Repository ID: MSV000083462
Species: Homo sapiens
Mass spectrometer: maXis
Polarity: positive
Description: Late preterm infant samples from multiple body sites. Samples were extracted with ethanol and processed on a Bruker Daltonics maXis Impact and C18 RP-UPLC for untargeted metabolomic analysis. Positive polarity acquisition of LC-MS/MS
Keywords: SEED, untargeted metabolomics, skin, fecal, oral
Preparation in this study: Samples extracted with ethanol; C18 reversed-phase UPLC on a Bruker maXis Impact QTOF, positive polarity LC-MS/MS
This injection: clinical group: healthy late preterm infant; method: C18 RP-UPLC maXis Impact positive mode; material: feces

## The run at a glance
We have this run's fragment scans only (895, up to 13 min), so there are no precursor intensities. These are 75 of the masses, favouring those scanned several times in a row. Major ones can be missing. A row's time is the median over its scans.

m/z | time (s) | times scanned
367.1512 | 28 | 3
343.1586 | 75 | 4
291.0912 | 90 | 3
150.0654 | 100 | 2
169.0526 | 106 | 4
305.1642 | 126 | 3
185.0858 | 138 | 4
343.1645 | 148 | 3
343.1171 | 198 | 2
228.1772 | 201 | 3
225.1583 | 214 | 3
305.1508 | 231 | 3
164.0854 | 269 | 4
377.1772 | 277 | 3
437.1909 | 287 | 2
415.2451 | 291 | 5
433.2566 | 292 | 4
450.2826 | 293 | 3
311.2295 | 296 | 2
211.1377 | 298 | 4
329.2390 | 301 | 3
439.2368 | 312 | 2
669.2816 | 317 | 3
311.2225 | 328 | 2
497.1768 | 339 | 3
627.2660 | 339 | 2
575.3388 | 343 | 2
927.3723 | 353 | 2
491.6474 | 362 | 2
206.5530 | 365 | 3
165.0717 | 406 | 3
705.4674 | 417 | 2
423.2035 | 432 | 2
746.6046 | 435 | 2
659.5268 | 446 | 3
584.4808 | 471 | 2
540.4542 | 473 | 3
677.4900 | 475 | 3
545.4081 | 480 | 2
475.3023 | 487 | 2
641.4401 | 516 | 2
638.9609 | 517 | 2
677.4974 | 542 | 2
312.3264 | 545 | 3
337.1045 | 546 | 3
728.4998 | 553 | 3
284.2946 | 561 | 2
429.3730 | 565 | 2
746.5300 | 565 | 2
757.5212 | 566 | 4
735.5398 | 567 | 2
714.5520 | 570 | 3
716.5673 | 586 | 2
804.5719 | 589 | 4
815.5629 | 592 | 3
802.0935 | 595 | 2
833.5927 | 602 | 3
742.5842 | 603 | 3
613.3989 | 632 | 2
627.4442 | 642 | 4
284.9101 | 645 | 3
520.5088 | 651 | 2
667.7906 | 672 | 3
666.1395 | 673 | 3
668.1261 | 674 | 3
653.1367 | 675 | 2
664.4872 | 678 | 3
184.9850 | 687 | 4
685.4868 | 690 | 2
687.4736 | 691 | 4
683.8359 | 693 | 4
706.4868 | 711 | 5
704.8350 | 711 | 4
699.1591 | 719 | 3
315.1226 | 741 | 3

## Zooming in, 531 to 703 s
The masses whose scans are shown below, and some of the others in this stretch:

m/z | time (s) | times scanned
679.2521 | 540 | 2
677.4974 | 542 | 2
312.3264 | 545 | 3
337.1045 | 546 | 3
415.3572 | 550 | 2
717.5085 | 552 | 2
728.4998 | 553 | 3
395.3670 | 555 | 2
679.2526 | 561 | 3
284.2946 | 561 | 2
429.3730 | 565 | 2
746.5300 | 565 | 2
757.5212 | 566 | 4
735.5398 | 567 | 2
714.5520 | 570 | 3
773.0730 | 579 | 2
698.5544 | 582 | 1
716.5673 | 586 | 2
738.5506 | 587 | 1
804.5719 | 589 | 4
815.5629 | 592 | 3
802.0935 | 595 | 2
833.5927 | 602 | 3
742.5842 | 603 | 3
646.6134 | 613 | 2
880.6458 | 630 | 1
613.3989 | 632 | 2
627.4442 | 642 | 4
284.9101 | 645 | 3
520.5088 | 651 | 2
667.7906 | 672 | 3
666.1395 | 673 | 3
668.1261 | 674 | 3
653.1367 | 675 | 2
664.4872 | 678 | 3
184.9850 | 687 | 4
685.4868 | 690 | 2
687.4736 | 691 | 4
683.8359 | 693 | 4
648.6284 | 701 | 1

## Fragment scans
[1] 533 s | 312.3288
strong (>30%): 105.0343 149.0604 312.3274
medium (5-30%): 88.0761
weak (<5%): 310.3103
Composition C20H42NO+; not identified further. A better scan would help confirm this.

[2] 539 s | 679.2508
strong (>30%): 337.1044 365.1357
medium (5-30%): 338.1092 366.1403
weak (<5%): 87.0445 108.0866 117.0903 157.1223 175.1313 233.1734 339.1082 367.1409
Tentative formulas, best first: C38H40NaO10+, score 0.13; C29H43O18+, score 0.12; C40H39O10+, score 0.09. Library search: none.

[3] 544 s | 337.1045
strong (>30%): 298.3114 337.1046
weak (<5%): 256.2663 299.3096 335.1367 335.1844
Tentative composition C18H18NaO5+. A better scan would help confirm this.

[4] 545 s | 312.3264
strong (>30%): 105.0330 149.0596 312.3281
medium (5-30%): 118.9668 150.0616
Composition C20H42NO+; not identified further. A better scan would help confirm this.

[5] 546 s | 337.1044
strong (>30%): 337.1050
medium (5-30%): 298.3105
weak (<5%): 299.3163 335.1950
Tentative composition C18H18NaO5+. A better scan would help confirm this.

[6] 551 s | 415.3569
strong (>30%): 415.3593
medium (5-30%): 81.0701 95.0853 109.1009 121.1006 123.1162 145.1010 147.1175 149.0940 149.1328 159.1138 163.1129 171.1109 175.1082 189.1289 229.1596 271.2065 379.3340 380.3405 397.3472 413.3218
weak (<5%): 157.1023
Mass differences fit H2O to 397.3472, 2 H2O to 379.3340. Fragment formulas: 397.3472 C28H45O+, 379.3340 C28H43+, 163.1129 C11H15O+, 147.1175 C11H15+, 95.0853 C7H11+, 81.0701 C6H9+. Ion C28H47O2+, likely [M+H]+ of C28H46O2; structure open. (p = 0.82).
Candidates for C28H46O2 [M+H]+, with the chance of each: 7-Ketocampesterol, CC(C)C(C)CCC(C)C1CCC2C3C(=O)C=C4CC(O)CCC4(C)C3CCC12C 6%; CC(C)CCCC(C)C1CCC2C3CC(=C=O)C4CC(O)CCC4(C)C3CCC12C 4%; CCC(CCCC1CCC2C3C(=O)C=C4CC(O)CCC4(C)C3CCC12C)C(C)C 4%; CC(C)CCCC(C)C1CCC2C3C(O)C=C4CC(=O)C(C)CC4(C)C3CCC12C 4%; something else 82%

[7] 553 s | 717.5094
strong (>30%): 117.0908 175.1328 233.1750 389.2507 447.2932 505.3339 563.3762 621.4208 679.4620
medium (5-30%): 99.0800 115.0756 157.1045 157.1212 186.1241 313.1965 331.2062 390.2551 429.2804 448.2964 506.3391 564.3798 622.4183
Tentative formulas, best first: C46H69O6+, score 0.21. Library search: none.

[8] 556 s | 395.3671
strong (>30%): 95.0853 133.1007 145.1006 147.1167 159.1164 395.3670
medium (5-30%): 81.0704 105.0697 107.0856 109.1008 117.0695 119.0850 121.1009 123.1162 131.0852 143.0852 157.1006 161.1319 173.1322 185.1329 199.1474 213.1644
Fragments: 159.1164 C12H15+, 147.1167 C11H15+, 145.1006 C11H13+, 133.1007 C10H13+. Tentative composition C29H47+. (p = 0.88).
Candidates, with the chance of each: Ikshusterol, CCC(CCC(C)C1CCC2C3C(O)C=C4CC(O)CCC4(C)C3CCC12C)C(C)C as [M+H-2H2O]+ 19%; Stigmast-4-ene-3,6-diol, CCC(CCC(C)C1CCC2C3CC(O)C4=CC(O)CCC4(C)C3CCC12C)C(C)C as [M+H-2H2O]+ 4%; CCC(CCC(C)C1CCC2C3C=CC4=CC=CCC4(C)C3CCC12C)C(C)C as [M+H]+ 4%; something else 73%

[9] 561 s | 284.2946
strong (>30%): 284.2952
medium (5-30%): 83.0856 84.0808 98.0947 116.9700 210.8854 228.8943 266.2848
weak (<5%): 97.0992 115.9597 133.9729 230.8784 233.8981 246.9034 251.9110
Mass differences fit H2O to 266.2848. Assigned product ions: 266.2848 C18H36N+, 84.0808 C5H10N+. Ion C18H38NO+, likely [M+H]+ of C18H37NO; structure open.

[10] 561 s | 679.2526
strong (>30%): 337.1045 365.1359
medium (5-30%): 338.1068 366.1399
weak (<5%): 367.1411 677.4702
Tentative formulas, best first: C40H39O10+, score 0.17. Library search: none.

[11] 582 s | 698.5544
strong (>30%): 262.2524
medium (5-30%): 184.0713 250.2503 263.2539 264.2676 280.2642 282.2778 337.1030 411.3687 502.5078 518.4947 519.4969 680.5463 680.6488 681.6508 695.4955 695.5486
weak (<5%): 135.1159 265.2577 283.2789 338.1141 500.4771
Assigned product ions: 518.4947 C34H64NO2+, 262.2524 C18H32N+. Ion C40H76NO8+, likely [M+H]+ of C40H75NO8; structure open. (p = 0.94)

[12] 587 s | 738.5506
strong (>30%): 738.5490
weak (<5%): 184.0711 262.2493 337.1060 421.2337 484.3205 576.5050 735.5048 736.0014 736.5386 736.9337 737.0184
Composition C40H77NNaO9+; not identified further. This ion alone may not settle the call.

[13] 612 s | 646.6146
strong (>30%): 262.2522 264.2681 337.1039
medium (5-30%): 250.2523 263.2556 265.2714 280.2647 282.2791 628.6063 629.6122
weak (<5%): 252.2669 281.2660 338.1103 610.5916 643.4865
Assigned product ions: 628.6063 C42H78NO2+, 282.2791 C18H36NO+, 280.2647 C18H34NO+, 264.2681 C18H34N+, 262.2522 C18H32N+, 250.2523 C17H32N+. Level 3: Cer 42:3;O2 | C42H79NO3 | [M+H]+.

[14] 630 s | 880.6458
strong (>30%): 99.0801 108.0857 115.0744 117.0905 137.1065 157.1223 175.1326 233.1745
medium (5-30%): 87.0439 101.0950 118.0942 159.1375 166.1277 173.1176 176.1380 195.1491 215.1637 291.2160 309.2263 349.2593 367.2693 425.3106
By mass alone: 87.0439 C4H7O2+. No confident formula. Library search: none.

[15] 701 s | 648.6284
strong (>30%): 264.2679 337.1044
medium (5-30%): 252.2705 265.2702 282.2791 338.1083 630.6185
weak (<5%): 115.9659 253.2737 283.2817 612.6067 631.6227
Assigned product ions: 282.2791 C18H36NO+, 264.2679 C18H34N+, 252.2705 C17H34N+. Level 3: Cer 18:1;O2/24:1 | C42H81NO3 | [M+H]+.

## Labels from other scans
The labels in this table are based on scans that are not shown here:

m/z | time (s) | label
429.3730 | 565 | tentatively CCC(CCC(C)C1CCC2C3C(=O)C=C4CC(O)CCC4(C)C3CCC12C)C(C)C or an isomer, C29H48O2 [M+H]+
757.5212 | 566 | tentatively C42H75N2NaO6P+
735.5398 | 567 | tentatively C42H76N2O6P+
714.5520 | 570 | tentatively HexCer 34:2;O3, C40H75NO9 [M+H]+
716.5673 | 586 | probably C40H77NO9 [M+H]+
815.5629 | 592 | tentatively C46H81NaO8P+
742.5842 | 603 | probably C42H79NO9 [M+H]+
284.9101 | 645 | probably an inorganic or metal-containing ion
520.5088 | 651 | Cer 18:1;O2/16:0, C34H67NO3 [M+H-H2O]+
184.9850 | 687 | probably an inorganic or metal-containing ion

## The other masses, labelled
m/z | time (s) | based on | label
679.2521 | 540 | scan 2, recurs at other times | unknown (perhaps background, or a peak's tail)
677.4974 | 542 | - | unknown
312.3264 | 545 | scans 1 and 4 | probably C20H42NO+
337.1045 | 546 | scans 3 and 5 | tentatively C18H18NaO5+
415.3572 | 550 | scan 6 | probably C28H46O2 [M+H]+
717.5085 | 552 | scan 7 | unknown
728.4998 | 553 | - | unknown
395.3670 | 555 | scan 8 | tentatively C29H47+
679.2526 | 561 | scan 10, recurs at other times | unknown (perhaps background, or a peak's tail)
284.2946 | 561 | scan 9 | probably C18H37NO [M+H]+
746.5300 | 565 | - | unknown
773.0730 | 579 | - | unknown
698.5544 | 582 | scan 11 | probably C40H75NO8 [M+H]+
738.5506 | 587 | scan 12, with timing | probably [M+Na]+ of the molecule that gives 716.5673 (C40H77NO9)
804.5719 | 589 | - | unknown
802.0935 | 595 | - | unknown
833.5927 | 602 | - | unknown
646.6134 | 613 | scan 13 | Cer 42:3;O2, C42H79NO3 [M+H]+
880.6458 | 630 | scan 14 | unknown
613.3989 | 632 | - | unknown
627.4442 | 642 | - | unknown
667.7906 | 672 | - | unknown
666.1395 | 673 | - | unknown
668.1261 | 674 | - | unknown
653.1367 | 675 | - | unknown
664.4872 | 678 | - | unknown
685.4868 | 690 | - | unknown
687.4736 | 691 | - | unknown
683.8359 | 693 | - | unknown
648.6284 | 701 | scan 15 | Cer 18:1;O2/24:1, C42H81NO3 [M+H]+

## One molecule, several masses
- At 586 s, 2 masses probably come from one molecule, C40H77NO9: 716.5673 [M+H]+ and 738.5506 [M+Na]+.